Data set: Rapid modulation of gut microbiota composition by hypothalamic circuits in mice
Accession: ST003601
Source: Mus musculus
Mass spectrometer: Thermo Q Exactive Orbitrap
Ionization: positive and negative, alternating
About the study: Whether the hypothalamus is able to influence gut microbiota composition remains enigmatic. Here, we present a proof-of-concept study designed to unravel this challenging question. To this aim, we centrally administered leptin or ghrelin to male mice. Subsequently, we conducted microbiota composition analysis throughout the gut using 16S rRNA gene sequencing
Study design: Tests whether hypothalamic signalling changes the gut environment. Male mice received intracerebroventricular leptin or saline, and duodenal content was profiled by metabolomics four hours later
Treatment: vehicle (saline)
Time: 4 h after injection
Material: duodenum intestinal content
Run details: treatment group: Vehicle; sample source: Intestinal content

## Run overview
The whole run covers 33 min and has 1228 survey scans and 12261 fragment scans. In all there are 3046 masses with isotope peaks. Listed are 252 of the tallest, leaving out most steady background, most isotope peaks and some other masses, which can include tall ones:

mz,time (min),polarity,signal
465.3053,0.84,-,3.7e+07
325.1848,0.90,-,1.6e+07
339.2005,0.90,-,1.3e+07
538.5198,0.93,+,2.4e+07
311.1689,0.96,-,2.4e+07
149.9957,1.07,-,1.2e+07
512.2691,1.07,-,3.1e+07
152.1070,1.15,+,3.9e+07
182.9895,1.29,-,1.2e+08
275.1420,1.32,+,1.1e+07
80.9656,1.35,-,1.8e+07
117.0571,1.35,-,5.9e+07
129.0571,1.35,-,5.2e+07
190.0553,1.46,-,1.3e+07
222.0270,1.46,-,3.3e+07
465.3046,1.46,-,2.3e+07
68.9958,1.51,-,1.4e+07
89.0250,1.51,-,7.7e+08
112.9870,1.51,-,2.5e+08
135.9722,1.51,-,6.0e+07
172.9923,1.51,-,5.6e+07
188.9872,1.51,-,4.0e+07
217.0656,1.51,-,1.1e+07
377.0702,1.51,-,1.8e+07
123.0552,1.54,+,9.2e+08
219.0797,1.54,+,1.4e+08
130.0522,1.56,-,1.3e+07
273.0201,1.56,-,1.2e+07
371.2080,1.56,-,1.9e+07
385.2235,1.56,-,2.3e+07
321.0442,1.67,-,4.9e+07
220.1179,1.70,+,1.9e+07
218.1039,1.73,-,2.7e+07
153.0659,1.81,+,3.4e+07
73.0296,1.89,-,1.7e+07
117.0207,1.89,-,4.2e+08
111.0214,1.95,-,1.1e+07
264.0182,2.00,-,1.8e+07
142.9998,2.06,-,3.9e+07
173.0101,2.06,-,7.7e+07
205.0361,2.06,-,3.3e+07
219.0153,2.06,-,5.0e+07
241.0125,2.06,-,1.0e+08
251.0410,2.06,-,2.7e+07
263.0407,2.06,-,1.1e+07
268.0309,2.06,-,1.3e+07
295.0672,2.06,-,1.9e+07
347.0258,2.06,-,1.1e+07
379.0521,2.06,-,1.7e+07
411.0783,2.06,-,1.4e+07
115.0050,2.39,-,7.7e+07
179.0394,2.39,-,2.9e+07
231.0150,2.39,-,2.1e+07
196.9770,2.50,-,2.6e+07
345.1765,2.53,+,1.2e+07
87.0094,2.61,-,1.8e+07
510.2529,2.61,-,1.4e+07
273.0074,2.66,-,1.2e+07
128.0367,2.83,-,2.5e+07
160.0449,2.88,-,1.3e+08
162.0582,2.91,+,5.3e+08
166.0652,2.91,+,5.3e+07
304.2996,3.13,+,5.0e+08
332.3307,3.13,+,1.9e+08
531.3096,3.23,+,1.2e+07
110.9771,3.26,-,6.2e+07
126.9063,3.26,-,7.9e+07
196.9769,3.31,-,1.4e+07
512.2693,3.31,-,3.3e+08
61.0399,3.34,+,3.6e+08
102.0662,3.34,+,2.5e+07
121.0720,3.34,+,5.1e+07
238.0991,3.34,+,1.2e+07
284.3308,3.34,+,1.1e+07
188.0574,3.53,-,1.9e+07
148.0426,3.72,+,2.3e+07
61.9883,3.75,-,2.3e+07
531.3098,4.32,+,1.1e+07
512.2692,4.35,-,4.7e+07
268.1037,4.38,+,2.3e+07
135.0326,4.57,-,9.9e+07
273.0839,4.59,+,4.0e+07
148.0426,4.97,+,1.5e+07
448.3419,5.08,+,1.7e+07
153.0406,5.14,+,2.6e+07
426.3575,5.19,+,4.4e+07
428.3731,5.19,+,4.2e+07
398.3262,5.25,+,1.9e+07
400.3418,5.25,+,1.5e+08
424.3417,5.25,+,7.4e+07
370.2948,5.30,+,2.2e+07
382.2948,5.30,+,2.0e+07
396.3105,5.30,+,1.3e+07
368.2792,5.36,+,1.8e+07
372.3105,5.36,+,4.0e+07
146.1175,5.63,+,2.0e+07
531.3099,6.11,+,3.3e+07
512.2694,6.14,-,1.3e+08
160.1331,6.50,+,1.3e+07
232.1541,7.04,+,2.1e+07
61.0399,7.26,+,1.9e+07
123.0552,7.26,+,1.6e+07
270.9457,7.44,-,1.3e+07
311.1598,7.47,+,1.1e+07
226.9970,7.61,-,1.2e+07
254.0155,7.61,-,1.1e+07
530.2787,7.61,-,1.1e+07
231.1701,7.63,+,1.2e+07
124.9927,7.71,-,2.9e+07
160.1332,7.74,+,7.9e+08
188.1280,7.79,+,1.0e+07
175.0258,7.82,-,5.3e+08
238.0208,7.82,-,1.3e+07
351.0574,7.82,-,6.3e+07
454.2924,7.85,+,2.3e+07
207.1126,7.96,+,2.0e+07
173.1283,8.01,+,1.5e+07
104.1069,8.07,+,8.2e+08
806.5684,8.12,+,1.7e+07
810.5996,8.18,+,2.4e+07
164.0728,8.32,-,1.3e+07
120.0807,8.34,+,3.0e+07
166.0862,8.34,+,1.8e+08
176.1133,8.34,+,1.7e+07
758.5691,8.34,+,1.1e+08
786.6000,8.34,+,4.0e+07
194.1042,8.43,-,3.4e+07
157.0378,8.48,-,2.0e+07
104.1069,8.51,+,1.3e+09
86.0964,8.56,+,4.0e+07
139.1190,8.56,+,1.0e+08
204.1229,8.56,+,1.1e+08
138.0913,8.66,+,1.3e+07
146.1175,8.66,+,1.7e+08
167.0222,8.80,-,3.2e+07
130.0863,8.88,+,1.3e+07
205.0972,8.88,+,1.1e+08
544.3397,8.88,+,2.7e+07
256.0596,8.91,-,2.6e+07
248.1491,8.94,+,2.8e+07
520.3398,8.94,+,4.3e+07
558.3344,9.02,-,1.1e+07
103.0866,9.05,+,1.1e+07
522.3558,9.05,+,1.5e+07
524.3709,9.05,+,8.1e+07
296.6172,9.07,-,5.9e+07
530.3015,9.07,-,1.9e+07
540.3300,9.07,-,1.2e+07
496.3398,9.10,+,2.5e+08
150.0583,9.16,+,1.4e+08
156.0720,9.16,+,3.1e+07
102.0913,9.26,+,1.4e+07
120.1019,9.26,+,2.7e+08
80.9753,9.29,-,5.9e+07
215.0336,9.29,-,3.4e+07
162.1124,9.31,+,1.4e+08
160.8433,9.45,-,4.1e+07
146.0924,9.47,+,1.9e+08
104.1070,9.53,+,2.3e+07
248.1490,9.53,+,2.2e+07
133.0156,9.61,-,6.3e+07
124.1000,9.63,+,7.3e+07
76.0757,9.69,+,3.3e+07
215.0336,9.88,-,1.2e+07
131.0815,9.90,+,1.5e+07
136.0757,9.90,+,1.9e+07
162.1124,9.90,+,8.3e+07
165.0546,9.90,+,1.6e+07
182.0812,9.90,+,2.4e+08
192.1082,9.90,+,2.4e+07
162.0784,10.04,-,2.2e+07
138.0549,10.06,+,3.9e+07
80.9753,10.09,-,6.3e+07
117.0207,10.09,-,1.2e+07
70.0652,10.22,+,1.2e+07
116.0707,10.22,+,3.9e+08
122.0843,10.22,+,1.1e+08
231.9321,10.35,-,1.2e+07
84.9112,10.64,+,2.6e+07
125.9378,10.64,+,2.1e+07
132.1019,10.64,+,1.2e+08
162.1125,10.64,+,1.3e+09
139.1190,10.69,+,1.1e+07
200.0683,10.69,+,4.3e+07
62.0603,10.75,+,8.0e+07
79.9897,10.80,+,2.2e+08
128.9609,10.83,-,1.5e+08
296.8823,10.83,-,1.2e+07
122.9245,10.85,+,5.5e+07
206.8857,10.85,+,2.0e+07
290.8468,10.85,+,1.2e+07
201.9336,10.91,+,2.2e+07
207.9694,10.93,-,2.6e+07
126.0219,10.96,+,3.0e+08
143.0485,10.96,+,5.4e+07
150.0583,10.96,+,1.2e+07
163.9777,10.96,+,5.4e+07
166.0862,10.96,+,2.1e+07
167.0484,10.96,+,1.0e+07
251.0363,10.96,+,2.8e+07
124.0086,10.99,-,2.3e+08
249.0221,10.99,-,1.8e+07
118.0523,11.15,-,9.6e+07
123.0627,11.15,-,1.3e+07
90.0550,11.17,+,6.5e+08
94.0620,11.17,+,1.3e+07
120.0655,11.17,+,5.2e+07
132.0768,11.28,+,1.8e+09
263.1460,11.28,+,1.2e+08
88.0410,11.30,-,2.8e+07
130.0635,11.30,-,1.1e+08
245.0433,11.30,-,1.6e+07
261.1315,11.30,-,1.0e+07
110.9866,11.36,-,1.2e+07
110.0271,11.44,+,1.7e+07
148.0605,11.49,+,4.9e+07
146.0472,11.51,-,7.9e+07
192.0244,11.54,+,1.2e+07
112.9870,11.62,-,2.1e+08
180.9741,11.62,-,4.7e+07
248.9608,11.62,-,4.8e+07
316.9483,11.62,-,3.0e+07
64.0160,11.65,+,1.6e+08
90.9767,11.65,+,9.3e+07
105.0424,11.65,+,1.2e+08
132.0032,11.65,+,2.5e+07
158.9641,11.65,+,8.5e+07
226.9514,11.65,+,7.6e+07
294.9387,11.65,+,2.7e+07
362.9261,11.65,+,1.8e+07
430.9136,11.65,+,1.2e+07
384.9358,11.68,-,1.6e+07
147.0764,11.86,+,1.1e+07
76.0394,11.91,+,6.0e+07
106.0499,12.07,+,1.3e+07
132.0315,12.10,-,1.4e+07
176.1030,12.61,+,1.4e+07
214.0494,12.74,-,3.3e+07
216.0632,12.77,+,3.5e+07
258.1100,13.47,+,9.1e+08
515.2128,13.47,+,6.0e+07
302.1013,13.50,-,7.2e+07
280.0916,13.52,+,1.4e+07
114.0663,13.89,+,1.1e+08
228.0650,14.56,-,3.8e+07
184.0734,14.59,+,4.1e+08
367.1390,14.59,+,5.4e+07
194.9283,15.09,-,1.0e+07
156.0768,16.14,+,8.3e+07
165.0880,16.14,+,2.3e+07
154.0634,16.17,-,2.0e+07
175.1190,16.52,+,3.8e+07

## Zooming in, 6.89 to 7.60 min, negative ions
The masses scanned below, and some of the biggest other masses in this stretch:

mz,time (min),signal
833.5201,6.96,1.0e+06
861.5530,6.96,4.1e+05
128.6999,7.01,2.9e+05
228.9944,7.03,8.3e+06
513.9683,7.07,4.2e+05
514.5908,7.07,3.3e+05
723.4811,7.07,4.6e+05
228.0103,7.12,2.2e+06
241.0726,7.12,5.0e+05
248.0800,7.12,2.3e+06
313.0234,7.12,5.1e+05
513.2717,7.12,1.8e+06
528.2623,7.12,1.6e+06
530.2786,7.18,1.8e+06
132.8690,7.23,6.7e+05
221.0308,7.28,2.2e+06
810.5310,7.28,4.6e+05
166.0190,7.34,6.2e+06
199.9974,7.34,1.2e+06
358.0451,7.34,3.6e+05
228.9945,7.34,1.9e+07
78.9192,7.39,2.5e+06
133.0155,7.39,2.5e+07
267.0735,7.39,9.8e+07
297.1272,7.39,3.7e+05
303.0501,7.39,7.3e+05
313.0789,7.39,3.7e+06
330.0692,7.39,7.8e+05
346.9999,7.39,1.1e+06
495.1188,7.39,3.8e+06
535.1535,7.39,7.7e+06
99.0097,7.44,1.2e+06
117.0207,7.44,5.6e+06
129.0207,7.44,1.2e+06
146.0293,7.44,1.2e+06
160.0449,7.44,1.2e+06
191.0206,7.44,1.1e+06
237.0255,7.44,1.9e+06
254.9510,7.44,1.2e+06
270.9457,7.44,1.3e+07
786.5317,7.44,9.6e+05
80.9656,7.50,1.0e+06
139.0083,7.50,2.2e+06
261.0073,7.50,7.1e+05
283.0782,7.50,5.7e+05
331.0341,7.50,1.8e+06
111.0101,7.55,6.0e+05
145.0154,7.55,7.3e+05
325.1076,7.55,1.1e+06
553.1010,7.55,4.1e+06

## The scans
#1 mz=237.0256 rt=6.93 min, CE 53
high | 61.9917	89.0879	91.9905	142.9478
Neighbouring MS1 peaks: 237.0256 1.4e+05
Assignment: Best ion formula, uncertain: C7H9O9-. This ion alone may not settle the call. Some main peaks are unassigned, so the spectrum may be mixed.

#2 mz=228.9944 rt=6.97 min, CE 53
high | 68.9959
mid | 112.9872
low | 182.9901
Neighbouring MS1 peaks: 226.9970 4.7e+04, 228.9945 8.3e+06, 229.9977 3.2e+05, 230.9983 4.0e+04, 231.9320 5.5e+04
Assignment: Best ion formula, uncertain: C4H3F6O4-. (p = 0.84).
Fragment ions:
68.9959 CF3-

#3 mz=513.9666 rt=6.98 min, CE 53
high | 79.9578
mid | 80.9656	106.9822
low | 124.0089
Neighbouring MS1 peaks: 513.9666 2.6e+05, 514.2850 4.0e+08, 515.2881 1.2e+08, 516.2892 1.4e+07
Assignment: Likely inorganic or metal-containing ion. (p = 0.80) The spectrum may be mixed.

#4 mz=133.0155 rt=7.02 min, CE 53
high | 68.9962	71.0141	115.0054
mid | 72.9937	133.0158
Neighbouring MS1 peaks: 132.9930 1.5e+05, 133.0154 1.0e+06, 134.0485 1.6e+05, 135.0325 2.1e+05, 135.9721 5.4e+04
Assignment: Best ion formula, uncertain: C5HN4O-. A better scan would help confirm this. Some main peaks are unassigned, so the spectrum may be mixed.

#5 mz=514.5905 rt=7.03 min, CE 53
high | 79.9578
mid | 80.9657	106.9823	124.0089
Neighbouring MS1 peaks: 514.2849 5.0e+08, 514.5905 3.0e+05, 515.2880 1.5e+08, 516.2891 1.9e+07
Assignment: Likely inorganic or metal-containing ion. (p = 0.80) The spectrum may be mixed.

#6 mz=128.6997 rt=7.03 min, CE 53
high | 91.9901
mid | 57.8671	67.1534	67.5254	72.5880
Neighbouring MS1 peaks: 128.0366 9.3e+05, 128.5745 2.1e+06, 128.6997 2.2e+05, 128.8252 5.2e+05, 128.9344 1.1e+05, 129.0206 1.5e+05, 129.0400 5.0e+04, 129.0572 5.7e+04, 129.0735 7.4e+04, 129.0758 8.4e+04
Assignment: Likely inorganic or metal-containing ion. A better scan would help confirm this. (p = 0.77) The spectrum may be mixed.

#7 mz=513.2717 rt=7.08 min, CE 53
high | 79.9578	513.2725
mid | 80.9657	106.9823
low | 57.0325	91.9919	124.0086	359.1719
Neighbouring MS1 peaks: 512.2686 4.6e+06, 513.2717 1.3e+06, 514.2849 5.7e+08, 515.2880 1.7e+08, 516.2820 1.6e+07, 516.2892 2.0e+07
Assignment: Likely formula C26H43NO7S ([M-H]-, ion C26H42NO7S-). What was isolated is the M+1 isotope of that ion. (p = 0.93)

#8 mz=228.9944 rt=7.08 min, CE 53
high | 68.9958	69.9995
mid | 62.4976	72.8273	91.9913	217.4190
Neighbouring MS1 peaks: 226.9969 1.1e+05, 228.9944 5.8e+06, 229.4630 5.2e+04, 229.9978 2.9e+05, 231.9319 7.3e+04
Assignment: Composition C4H3F6O4-; not identified further. (p = 0.97). Class: Organooxygen compounds. A better scan would help confirm this.
Fragment ions:
68.9958 CF3-

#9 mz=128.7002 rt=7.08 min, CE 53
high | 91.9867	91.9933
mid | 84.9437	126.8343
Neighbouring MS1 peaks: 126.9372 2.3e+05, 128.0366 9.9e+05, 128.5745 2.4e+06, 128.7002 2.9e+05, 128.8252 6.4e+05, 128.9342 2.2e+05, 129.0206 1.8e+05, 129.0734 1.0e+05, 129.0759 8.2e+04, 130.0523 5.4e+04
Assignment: Likely inorganic or metal-containing ion. (p = 0.80) The spectrum may be mixed.

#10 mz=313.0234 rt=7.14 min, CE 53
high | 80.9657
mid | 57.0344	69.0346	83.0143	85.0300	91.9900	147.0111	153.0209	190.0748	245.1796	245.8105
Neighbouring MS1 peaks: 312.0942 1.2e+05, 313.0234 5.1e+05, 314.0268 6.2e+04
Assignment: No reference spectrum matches. Candidate ion formulas, none certain: C9H13O10S-, score 0.17. By mass alone: 85.0300 C4H5O2-, 83.0143 C4H3O2-, 69.0346 C4H5O-, 57.0344 C3H5O-.

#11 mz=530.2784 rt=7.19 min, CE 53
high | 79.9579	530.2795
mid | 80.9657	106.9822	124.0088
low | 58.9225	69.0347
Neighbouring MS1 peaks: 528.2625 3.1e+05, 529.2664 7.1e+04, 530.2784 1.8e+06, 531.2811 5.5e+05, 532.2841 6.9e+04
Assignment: Likely formula C26H45NO8S ([M-H]-, ion C26H44NO8S-). (p = 0.83). Class: Steroids and steroid derivatives.
Fragment ions:
530.2795 C26H44NO8S- (precursor)
80.9657 HO3S-

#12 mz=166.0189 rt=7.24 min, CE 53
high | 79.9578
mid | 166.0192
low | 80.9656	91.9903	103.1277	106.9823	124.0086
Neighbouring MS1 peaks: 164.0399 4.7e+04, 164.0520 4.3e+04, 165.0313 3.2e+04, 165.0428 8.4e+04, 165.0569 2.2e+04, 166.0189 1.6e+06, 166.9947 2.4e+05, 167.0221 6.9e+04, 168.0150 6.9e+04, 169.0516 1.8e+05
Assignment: Likely inorganic or metal-containing ion. (p = 0.80)

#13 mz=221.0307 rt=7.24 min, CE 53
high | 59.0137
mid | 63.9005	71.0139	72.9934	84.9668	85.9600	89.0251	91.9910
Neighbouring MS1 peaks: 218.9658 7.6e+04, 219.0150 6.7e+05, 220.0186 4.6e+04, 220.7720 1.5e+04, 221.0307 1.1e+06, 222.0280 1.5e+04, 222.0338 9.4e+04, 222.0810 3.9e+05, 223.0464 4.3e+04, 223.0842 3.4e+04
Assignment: Composition C7H9O8-; not identified further. (p = 1.00).
Fragment ions:
89.0251 C3H5O3-
72.9934 C2HO3-
71.0139 C3H3O2-
59.0137 C2H3O2-

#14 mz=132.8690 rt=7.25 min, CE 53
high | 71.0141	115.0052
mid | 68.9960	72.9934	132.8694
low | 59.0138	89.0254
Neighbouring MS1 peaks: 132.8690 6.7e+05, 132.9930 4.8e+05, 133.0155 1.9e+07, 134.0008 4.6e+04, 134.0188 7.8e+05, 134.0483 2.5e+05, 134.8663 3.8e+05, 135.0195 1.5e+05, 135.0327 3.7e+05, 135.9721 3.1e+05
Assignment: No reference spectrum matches. Formula: undetermined. The spectrum may be mixed.

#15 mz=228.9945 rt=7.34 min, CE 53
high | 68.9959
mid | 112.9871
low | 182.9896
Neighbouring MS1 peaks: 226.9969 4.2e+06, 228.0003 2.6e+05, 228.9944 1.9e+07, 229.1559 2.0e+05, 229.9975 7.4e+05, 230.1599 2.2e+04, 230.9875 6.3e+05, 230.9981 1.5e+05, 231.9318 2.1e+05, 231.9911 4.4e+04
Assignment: Best ion formula, uncertain: C4H3F6O4-. (p = 0.84).
Fragment ions:
182.9896 C3HF6O2-
68.9959 CF3-

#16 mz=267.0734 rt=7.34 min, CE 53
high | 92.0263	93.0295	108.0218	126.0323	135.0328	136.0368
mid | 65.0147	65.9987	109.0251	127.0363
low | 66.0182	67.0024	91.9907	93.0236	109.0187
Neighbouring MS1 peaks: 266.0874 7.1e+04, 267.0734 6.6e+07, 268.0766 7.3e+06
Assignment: [M-H]- of C10H12N4O5, probably Inosine, O=c1nc[nH]c2c1ncn2C1OC(CO)C(O)C1O. (p = 0.72). Class: Purine nucleosides.
Fragment ions:
135.0328 C7H5NO2-•
126.0323 C6H6O3-•
108.0218 C6H4O2-•
92.0263 C4H2N3-
65.9987 C3NO-
65.0147 C3HN2-
Chance of each structure for C10H12N4O5 [M-H]-:
Inosine, O=c1nc[nH]c2c1ncn2C1OC(CO)C(O)C1O: 0.72
2-(hydroxymethyl)-5-(7H-purin-6-yloxy)oxolane-3,4-diol, OCC1OC(Oc2ncnc3nc[nH]c23)C(O)C1O: 0.04
none of these: 0.24

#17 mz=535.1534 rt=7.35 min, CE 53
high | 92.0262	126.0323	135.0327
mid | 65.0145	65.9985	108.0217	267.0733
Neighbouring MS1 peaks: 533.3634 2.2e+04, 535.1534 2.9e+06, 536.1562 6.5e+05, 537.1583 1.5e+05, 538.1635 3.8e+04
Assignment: Comes out with scan 16, and together they fit one molecule, C10H12N4O5, as [M-H]- there and [2M-H]- here. That would make the ion C20H23N8O10-.
Fragment ions:
135.0327 C7H5NO2-•
126.0323 C6H6O3-•
108.0217 C6H4O2-•
92.0262 C4H2N3-
65.9985 C3NO-
65.0145 C3HN2-

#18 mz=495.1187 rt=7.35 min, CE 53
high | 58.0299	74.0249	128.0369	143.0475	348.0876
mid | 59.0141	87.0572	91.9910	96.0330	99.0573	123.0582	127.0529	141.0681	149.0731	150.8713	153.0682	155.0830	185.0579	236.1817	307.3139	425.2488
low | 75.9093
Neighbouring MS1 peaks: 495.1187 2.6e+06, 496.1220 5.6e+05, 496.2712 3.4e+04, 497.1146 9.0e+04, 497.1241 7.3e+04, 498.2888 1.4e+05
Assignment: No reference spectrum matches. Formula: undetermined. By mass alone: 155.0830 C7H11N2O2-, 74.0249 C2H4NO2-, 59.0141 C2H3O2-, 58.0299 C2H4NO-. Often a marker: 74.0249 (glycinate); isomers are possible.

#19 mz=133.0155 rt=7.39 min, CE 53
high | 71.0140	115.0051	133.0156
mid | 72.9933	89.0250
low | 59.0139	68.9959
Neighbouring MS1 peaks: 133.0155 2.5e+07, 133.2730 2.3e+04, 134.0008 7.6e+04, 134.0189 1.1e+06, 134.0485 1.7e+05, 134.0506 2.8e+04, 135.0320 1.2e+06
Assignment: Best ion formula, uncertain: C5HN4O-. A better scan would help confirm this.

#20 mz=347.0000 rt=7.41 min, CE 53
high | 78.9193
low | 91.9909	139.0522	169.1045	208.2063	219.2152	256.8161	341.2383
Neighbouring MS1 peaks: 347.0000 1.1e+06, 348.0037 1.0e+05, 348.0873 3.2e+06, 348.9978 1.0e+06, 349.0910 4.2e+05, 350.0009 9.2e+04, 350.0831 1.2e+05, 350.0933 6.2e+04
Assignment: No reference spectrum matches. Candidate ion formulas, none certain: C16H10BrF2N2-, score 0.18.

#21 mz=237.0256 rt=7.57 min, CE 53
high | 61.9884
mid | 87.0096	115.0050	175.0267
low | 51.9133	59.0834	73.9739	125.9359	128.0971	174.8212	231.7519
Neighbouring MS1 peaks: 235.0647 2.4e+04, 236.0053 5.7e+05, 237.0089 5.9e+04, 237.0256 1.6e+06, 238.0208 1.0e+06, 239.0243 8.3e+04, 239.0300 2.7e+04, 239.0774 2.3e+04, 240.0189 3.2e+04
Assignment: Best ion formula, uncertain: C7H9O9-. This ion alone may not settle the call. Some main peaks are unassigned, so the spectrum may be mixed.

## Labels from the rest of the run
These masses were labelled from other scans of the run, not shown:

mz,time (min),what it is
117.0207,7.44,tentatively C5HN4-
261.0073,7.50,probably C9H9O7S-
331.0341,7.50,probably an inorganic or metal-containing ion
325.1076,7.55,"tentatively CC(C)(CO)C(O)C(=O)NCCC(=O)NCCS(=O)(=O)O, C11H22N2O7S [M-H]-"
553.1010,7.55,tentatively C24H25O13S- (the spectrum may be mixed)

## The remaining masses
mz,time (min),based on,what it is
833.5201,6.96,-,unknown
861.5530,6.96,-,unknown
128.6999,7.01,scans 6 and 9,probably an inorganic or metal-containing ion
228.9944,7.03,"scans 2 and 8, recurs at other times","tentatively C4H3F6O4- (perhaps background, or a peak's tail)"
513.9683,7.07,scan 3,probably an inorganic or metal-containing ion
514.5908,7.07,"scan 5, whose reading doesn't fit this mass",unknown
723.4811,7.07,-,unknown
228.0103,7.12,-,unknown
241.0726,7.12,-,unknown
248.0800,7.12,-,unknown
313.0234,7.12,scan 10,unknown
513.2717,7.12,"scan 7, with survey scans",probably an isotope peak of 512.2686
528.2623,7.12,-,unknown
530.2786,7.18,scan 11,probably C26H45NO8S [M-H]-
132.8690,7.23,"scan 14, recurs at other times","unknown (perhaps background, or a peak's tail)"
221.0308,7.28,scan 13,C7H9O8-
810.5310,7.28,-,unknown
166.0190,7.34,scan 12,probably an inorganic or metal-containing ion
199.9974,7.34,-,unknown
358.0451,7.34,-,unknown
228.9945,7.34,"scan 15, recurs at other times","tentatively C4H3F6O4- (perhaps background, or a peak's tail)"
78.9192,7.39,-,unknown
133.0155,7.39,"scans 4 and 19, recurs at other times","tentatively C5HN4O- (the spectrum may be mixed) (perhaps background, or a peak's tail)"
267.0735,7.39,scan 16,"likely Inosine, C10H12N4O5 [M-H]-"
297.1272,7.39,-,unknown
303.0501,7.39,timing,probably [M+Cl]- of the molecule that gives 267.0735 (likely Inosine)
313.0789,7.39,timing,probably [M+HCOO]- of the molecule that gives 267.0735 (likely Inosine)
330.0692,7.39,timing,probably [M+NO3]- of the molecule that gives 267.0735 (likely Inosine)
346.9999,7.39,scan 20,unknown
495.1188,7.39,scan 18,unknown
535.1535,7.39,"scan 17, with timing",probably [2M-H]- of the molecule that gives 267.0735 (likely Inosine)
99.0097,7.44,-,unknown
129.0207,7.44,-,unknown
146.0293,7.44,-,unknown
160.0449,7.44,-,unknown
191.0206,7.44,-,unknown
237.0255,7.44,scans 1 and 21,tentatively C7H9O9- (the spectrum may be mixed)
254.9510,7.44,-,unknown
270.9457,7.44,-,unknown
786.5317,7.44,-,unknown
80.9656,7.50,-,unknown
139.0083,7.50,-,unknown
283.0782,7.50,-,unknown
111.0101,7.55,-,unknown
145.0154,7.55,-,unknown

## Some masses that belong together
- At 7.39 min, 5 masses probably come from one molecule, likely Inosine (C10H12N4O5): 267.0735 [M-H]-, 313.0789 [M+HCOO]-, 303.0501 [M+Cl]-, 330.0692 [M+NO3]- and 535.1535 [2M-H]-.